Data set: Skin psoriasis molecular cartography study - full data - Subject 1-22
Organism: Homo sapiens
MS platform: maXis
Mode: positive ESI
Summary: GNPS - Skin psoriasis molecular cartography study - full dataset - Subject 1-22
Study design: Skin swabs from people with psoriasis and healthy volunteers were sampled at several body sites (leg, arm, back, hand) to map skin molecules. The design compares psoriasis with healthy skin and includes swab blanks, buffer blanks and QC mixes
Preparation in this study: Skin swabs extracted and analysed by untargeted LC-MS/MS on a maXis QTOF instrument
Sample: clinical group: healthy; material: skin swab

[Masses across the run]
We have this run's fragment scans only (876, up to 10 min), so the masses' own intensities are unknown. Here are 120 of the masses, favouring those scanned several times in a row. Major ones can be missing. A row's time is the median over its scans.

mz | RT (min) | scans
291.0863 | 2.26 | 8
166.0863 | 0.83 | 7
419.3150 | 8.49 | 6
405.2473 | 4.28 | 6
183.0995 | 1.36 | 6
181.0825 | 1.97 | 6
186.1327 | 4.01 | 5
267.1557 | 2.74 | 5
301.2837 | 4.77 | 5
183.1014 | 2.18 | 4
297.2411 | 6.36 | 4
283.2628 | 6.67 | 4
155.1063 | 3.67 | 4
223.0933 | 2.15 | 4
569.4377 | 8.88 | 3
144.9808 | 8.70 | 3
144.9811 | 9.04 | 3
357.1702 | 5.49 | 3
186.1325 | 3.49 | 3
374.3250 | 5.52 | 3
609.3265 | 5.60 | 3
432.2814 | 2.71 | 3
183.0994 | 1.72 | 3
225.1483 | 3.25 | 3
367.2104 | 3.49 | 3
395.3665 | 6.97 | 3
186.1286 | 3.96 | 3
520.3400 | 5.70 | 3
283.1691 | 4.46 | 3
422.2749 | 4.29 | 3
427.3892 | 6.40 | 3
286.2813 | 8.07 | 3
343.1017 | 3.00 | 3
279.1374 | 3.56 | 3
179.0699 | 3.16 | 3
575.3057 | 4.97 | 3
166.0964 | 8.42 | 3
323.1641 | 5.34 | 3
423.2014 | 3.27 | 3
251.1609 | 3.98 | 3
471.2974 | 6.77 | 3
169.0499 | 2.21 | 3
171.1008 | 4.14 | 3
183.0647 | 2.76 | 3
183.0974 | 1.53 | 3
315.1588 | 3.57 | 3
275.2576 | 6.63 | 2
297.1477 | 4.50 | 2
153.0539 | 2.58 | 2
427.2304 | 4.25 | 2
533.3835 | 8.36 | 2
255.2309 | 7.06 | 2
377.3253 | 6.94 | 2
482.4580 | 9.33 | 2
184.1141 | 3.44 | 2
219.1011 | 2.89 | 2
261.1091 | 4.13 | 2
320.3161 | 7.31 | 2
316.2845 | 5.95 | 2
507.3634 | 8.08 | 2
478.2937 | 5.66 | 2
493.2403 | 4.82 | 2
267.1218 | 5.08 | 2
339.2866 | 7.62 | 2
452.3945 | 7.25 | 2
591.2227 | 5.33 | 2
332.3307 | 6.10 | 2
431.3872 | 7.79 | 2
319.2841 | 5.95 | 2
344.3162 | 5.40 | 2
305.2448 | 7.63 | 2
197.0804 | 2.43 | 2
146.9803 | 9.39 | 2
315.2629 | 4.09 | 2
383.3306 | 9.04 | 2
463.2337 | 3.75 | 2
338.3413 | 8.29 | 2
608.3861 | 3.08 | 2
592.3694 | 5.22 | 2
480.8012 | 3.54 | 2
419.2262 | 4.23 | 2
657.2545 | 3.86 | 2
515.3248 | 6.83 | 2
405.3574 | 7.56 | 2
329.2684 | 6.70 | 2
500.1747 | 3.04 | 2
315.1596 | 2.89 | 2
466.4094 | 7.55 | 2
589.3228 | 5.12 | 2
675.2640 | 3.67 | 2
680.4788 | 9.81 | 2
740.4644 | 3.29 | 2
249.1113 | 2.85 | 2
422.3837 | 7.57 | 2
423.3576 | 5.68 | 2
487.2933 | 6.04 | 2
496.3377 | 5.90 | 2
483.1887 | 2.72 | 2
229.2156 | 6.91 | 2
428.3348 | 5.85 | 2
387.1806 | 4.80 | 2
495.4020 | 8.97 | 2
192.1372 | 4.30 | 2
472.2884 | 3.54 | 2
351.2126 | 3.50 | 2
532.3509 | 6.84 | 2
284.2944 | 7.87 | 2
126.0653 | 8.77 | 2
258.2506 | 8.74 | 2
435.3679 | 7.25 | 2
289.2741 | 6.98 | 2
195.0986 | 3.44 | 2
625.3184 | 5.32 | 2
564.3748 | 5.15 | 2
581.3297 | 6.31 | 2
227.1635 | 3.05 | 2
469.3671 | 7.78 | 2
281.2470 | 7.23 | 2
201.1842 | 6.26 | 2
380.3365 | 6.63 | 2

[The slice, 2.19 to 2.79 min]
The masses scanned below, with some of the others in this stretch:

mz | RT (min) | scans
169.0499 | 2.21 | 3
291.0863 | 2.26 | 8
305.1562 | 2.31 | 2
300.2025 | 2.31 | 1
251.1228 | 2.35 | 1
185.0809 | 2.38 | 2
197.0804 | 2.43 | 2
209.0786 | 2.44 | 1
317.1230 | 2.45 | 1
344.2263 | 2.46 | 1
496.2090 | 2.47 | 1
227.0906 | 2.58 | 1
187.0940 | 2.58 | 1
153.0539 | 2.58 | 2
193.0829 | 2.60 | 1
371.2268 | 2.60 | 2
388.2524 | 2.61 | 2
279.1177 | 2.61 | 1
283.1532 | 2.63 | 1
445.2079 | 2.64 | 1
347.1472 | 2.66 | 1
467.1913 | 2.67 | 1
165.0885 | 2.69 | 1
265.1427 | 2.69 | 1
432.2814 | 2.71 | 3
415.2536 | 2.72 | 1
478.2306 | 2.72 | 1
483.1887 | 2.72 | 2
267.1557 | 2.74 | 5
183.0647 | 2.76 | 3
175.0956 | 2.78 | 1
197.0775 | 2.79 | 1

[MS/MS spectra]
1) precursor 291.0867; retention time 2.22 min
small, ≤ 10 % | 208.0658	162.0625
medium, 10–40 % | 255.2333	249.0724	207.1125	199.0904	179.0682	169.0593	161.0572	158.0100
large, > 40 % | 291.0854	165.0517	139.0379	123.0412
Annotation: C15H15O6+; most likely C15H14O6 as [M+H]+. No structure assigned. Much of the strong signal is not assigned to this ion.

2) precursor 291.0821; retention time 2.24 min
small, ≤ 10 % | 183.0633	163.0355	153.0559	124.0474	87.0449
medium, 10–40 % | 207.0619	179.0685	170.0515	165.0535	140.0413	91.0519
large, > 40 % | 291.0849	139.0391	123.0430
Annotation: Small ions: 87.0449 C4H7O2+.

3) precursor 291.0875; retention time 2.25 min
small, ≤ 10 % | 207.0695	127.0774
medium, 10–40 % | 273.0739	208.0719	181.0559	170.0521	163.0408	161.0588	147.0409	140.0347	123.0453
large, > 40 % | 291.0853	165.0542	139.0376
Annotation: C15H15O6+; most likely C15H14O6 as [M+H]+. No structure assigned. This scan alone may not settle the call. Confidence 0.83.
Annotated peaks:
139.0376 C7H7O3+ (loss of C8H8O3)
161.0588 C10H9O2+ (loss of C5H6O4)
165.0542 C9H9O3+ (loss of C6H6O3)
208.0719 C11H12O4+•
273.0739 C15H13O5+ (loss of H2O)
291.0853 C15H15O6+ precursor

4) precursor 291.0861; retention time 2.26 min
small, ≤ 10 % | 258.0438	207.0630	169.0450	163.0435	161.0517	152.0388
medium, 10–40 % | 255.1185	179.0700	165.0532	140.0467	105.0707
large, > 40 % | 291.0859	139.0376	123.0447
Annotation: [M+H]+ of C15H14O6, probably epicatechin, Oc1cc(O)c2c(c1)OC(c1ccc(O)c(O)c1)C(O)C2. Confidence 0.78. Class: Flavonoids.
Annotated peaks:
105.0707 C8H9+ (loss of C7H6O6)
123.0447 C7H7O2+ (loss of C8H8O4)
139.0376 C7H7O3+ (loss of C8H8O3)
140.0467 C7H8O3+•
165.0532 C9H9O3+ (loss of C6H6O3)
179.0700 C10H11O3+ (loss of C5H4O3)
291.0859 C15H15O6+ precursor
Possible structures for C15H14O6 [M+H]+ (probability):
epicatechin, Oc1cc(O)c2c(c1)OC(c1ccc(O)c(O)c1)C(O)C2, p=78%
other, p=22%

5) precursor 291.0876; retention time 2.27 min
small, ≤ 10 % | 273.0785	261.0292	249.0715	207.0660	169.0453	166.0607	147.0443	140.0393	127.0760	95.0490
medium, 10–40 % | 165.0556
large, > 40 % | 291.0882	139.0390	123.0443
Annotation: [M+H]+ of C15H14O6, probably epicatechin, Oc1cc(O)c2c(c1)OC(c1ccc(O)c(O)c1)C(O)C2. Confidence 0.80. Class: Flavonoids.
Annotated peaks:
95.0490 C6H7O+ (loss of C9H8O5)
123.0443 C7H7O2+ (loss of C8H8O4)
127.0760 C7H11O2+ (loss of C8H4O4)
139.0390 C7H7O3+ (loss of C8H8O3)
147.0443 C9H7O2+ (loss of C6H8O4)
165.0556 C9H9O3+ (loss of C6H6O3)
207.0660 C11H11O4+ (loss of C4H4O2)
291.0882 C15H15O6+ precursor
Possible structures for C15H14O6 [M+H]+ (probability):
epicatechin, Oc1cc(O)c2c(c1)OC(c1ccc(O)c(O)c1)C(O)C2, p=80%
other, p=20%

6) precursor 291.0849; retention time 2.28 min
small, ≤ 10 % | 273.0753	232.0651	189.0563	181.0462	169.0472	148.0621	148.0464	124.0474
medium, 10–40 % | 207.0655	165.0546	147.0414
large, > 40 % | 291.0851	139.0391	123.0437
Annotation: [M+H]+ of C15H14O6, probably epicatechin, Oc1cc(O)c2c(c1)OC(c1ccc(O)c(O)c1)C(O)C2. Confidence 0.81. Class: Flavonoids.
Annotated peaks:
123.0437 C7H7O2+ (loss of C8H8O4)
139.0391 C7H7O3+ (loss of C8H8O3)
165.0546 C9H9O3+ (loss of C6H6O3)
207.0655 C11H11O4+ (loss of C4H4O2)
273.0753 C15H13O5+ (loss of H2O)
291.0851 C15H15O6+ precursor
Possible structures for C15H14O6 [M+H]+ (probability):
epicatechin, Oc1cc(O)c2c(c1)OC(c1ccc(O)c(O)c1)C(O)C2, p=81%
other, p=19%

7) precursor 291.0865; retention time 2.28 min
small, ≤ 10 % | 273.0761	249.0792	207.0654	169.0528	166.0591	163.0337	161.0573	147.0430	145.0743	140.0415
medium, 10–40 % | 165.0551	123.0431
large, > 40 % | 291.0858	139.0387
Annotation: [M+H]+ of C15H14O6, probably epicatechin, Oc1cc(O)c2c(c1)OC(c1ccc(O)c(O)c1)C(O)C2. Confidence 0.81. Class: Flavonoids.
Annotated peaks:
123.0431 C7H7O2+ (loss of C8H8O4)
139.0387 C7H7O3+ (loss of C8H8O3)
147.0430 C9H7O2+ (loss of C6H8O4)
165.0551 C9H9O3+ (loss of C6H6O3)
207.0654 C11H11O4+ (loss of C4H4O2)
273.0761 C15H13O5+ (loss of H2O)
291.0858 C15H15O6+ precursor
Possible structures for C15H14O6 [M+H]+ (probability):
epicatechin, Oc1cc(O)c2c(c1)OC(c1ccc(O)c(O)c1)C(O)C2, p=81%
other, p=19%

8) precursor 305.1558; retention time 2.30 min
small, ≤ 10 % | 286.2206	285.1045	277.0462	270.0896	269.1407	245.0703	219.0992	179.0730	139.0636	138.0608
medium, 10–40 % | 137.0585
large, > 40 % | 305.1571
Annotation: Composition C12H26NaO7+; not identified further. Another ion of the same compound would help confirm this.

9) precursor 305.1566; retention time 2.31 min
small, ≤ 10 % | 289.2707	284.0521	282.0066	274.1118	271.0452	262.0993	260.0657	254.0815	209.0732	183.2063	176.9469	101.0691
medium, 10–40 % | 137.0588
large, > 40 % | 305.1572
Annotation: Composition C12H26NaO7+; not identified further. Another ion of the same compound would help confirm this.

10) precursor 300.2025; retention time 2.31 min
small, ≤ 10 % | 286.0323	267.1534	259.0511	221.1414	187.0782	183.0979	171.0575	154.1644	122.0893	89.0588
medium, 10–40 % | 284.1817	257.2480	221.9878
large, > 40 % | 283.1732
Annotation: [M+NH4]+ of C12H26O7, probably Hexaethylene glycol, OCCOCCOCCOCCOCCOCCO. This scan alone may not settle the call. Confidence 0.77.
Annotated peaks:
89.0588 C4H9O2+ (piece *CCOCCO)
283.1732 C12H27O7+ (loss of NH3)
Possible structures for C12H26O7 [M+NH4]+ (probability):
Hexaethylene glycol, OCCOCCOCCOCCOCCOCCO, p=77%
other, p=23%

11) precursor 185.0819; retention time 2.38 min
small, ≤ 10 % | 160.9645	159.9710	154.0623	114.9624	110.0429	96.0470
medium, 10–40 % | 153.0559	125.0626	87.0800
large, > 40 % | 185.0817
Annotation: Composition C9H13O4+; not identified further. This scan alone may not settle the call.

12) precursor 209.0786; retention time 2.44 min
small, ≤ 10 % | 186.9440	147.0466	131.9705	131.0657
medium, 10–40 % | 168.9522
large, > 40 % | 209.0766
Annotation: Tentative composition C9H14NaO4+. This scan alone may not settle the call.

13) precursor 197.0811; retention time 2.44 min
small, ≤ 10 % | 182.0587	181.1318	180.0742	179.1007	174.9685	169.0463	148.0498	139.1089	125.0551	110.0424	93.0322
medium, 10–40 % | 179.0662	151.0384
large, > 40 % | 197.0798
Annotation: C10H13O4+; most likely C10H12O4 as [M+H]+. No structure assigned.

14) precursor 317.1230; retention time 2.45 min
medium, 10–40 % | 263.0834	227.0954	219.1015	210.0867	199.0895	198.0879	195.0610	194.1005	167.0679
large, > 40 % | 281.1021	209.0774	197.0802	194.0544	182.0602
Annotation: Tentative composition C14H21O8+. This scan alone may not settle the call. Much of the strong signal is not assigned to this ion.

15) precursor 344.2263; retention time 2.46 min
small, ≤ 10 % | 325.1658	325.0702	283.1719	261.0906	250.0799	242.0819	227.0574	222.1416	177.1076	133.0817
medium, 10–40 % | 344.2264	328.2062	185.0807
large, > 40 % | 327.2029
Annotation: [M+NH4]+ of C14H30O8, probably heptaethylene glycol, OCCOCCOCCOCCOCCOCCOCCO. Confidence 0.87. Class: Organooxygen compounds. This scan alone may not settle the call.
Annotated peaks:
185.0807 C9H13O4+
327.2029 C14H31O8+ (loss of NH3)
344.2264 C14H34NO8+ precursor
Possible structures for C14H30O8 [M+NH4]+ (probability):
heptaethylene glycol, OCCOCCOCCOCCOCCOCCOCCO, p=87%
other, p=13%

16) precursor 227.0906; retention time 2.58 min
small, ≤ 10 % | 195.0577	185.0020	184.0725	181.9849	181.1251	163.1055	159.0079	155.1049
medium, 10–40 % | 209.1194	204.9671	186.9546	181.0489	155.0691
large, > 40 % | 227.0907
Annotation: Composition C11H15O5+; not identified further.

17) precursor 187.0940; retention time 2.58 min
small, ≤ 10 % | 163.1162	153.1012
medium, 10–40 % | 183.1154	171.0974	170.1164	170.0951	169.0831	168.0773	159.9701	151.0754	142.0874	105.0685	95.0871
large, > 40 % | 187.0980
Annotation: Mass differences fit H2O to 169.0831.

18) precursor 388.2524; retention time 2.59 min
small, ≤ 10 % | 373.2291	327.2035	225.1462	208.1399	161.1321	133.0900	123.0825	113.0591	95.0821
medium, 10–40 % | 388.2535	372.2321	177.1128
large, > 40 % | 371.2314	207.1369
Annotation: Composition C16H38NO9+; not identified further. This scan alone may not settle the call.

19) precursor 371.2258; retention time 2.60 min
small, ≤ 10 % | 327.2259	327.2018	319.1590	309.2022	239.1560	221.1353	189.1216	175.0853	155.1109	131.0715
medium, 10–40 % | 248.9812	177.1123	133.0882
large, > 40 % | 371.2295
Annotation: Composition C16H35O9+; not identified further. This scan alone may not settle the call.

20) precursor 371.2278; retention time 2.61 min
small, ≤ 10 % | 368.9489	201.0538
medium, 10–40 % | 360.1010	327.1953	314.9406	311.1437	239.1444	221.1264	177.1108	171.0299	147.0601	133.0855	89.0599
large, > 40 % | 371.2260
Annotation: Composition C16H35O9+; not identified further. This scan alone may not settle the call.

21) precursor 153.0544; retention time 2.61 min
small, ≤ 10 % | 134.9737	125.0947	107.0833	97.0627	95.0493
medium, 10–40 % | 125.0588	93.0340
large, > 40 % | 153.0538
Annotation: C8H9O3+; most likely C8H8O3 as [M+H]+. No structure assigned. Confidence 0.87.
Annotated peaks:
93.0340 C6H5O+ (loss of C2H4O2)
95.0493 C6H7O+ (loss of C2H2O2)
125.0588 C7H9O2+ (loss of CO)
153.0538 C8H9O3+ precursor
Possible structures for C8H8O3 [M+H]+ (probability):
5-methoxy-4-oxocyclohexa-1,5-diene-1-carbaldehyde, COC1=CC(C=O)=CCC1=O, p=14%
3-methoxy-6-oxocyclohexa-2,4-diene-1-carbaldehyde, COC1=CC(C=O)C(=O)C=C1, p=9%
Vanillin, COc1cc(C=O)ccc1O, p=8%
other, p=69%

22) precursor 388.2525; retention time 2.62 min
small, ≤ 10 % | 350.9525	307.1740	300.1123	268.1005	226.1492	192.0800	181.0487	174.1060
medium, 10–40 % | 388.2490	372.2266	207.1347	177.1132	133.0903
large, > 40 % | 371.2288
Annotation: [M+NH4]+ of C16H34O9, probably Octaethylene glycol, OCCOCCOCCOCCOCCOCCOCCOCCO. Confidence 0.85. Class: Organooxygen compounds. This scan alone may not settle the call.
Annotated peaks:
177.1132 C8H17O4+ (piece *CCOCCOCCOCCO)
181.0487 C9H9O4+
307.1740 C14H27O7+
371.2288 C16H35O9+ (loss of NH3)
Possible structures for C16H34O9 [M+NH4]+ (probability):
Octaethylene glycol, OCCOCCOCCOCCOCCOCCOCCOCCO, p=85%
other, p=15%

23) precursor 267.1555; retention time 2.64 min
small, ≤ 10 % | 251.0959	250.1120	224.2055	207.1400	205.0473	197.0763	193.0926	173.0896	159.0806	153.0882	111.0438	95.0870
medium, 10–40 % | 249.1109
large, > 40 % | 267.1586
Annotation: Tentative composition C13H24NaO4+. This scan alone may not settle the call.

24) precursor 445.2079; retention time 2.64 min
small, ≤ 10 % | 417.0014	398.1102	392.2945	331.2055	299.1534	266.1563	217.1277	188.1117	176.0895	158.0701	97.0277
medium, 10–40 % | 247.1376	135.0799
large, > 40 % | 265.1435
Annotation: C21H33O10+; most likely C21H32O10 as [M+H]+. No structure assigned. Confidence 0.87.
Annotated peaks:
97.0277 C5H5O2+
135.0799 C9H11O+
265.1435 C15H21O4+ (loss of C6H12O6)
Possible structures for C21H32O10 [M+H]+ (probability):
dihydrophaseic acid 4-O-glucoside, CC(C=CC1(O)C2(C)COC1(C)CC(OC1OC(CO)C(O)C(O)C1O)C2)=CC(=O)O, p=32%
other, p=68%

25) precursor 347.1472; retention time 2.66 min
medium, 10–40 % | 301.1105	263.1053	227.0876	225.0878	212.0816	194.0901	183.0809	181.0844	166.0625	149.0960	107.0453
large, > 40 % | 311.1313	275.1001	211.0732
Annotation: Tentative composition C19H23O6+. This scan alone may not settle the call. Much of the strong signal is not assigned to this ion.

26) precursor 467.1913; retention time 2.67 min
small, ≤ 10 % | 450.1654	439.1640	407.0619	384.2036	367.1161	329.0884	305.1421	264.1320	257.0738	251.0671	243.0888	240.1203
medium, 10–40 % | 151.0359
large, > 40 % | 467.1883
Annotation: Comes out with scan 24, and the two masses fit one molecule, C21H32O10, as [M+H]+ there and [M+Na]+ here. So this ion is probably C21H32NaO10+.

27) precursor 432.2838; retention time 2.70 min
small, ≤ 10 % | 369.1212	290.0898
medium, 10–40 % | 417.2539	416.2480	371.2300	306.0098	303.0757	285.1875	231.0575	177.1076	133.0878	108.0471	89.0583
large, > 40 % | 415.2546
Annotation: Tentative composition C24H38N3O4+. This scan alone may not settle the call.

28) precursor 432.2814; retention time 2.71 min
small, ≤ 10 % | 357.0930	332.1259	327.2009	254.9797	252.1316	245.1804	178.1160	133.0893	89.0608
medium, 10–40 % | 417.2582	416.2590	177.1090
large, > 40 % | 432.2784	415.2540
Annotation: Mass differences fit NH3 to 415.2540. Small ions: 89.0608 C4H9O2+.

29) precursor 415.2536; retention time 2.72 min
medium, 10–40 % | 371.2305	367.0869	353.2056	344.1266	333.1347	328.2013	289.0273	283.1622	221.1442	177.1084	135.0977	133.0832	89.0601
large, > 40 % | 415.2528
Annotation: Composition C18H39O10+; not identified further. Much of the strong signal is not assigned to this ion.

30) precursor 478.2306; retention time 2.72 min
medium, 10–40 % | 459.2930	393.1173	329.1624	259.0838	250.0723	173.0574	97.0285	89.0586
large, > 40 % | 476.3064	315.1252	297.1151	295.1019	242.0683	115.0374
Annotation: Composition C21H36NO11+; not identified further. This scan alone may not settle the call.

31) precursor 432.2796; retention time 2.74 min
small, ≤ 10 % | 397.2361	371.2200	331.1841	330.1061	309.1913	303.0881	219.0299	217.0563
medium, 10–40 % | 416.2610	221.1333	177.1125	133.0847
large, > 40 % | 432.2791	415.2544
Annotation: [M+NH4]+ of C18H38O10, probably Nonaethylene glycol, OCCOCCOCCOCCOCCOCCOCCOCCOCCO. Confidence 0.80.
Annotated peaks:
133.0847 C6H13O3+ (piece *CCOCCOCCO)
177.1125 C8H17O4+ (piece *CCOCCOCCOCCO)
217.0563 C5H13O9+
221.1333 C17H17+
415.2544 C18H39O10+ (loss of NH3)
432.2791 C18H42NO10+ precursor
Possible structures for C18H38O10 [M+NH4]+ (probability):
Nonaethylene glycol, OCCOCCOCCOCCOCCOCCOCCOCCOCCO, p=80%
other, p=20%

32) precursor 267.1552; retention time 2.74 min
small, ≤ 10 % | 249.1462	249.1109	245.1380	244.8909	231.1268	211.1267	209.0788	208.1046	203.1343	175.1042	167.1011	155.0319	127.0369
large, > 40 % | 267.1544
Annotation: Tentative composition C13H24NaO4+. This scan alone may not settle the call.

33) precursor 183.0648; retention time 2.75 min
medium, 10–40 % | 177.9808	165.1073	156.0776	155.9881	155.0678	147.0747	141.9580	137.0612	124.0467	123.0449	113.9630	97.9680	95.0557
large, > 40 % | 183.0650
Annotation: C9H11O4+; most likely C9H10O4 as [M+H]+. No structure assigned.

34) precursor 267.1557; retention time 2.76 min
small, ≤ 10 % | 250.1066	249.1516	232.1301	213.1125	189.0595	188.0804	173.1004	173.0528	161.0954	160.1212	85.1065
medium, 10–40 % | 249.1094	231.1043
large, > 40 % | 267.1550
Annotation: Tentative composition C13H24NaO4+. This scan alone may not settle the call.

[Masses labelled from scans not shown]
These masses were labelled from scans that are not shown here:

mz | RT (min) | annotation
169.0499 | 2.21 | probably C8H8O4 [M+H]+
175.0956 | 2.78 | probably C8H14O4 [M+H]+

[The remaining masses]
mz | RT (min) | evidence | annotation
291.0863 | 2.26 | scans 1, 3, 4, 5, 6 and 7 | likely epicatechin, C15H14O6 [M+H]+
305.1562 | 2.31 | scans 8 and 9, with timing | probably [M+Na]+ of the molecule that gives 300.2025 (likely Hexaethylene glycol), usually a lab contaminant
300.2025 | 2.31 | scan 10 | likely Hexaethylene glycol, C12H26O7 [M+NH4]+, usually a lab contaminant
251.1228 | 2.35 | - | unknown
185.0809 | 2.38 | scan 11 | probably C9H13O4+
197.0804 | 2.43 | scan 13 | probably C10H12O4 [M+H]+
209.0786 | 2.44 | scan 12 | tentatively C9H14NaO4+
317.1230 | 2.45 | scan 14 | tentatively C14H21O8+ (the spectrum may be mixed)
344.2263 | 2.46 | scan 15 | likely heptaethylene glycol, C14H30O8 [M+NH4]+, usually a lab contaminant
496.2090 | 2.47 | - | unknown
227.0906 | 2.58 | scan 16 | probably C11H15O5+
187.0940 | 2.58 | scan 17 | unknown
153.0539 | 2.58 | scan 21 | probably C8H8O3 [M+H]+
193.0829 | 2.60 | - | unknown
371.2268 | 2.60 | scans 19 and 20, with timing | probably [M+H]+ of the molecule that gives 388.2524 (likely Octaethylene glycol), usually a lab contaminant
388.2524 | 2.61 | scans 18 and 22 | likely Octaethylene glycol, C16H34O9 [M+NH4]+, usually a lab contaminant
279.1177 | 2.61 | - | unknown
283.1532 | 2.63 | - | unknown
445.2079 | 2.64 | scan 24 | probably C21H32O10 [M+H]+
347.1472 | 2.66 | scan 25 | tentatively C19H23O6+ (the spectrum may be mixed)
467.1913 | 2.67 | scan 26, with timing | probably [M+Na]+ of the molecule that gives 445.2079 (C21H32O10)
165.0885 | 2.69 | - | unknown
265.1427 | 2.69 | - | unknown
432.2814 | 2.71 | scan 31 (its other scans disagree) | likely Nonaethylene glycol, C18H38O10 [M+NH4]+, usually a lab contaminant
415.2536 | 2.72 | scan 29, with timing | probably [M+H]+ of the molecule that gives 432.2814 (likely Nonaethylene glycol), usually a lab contaminant
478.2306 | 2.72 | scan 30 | probably C21H36NO11+
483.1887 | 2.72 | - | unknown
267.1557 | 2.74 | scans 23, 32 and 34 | tentatively C13H24NaO4+
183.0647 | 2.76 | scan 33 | probably C9H10O4 [M+H]+
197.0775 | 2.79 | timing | probably [M+Na]+ of the molecule that gives 175.0956 (C8H14O4)

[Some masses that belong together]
- At 2.31 min, 2 masses probably come from one molecule, likely Hexaethylene glycol (C12H26O7), usually a lab contaminant: 300.2025 [M+NH4]+ and 305.1562 [M+Na]+.
- At 2.61 min, 2 masses probably come from one molecule, likely Octaethylene glycol (C16H34O9), usually a lab contaminant: 388.2524 [M+NH4]+ and 371.2268 [M+H]+.
- At 2.64 min, 2 masses probably come from one molecule, C21H32O10: 445.2079 [M+H]+ and 467.1913 [M+Na]+.
- At 2.71 min, 2 masses probably come from one molecule, likely Nonaethylene glycol (C18H38O10), usually a lab contaminant: 432.2814 [M+NH4]+ and 415.2536 [M+H]+.
- At 2.78 min, 2 masses probably come from one molecule, C8H14O4: 175.0956 [M+H]+ and 197.0775 [M+Na]+.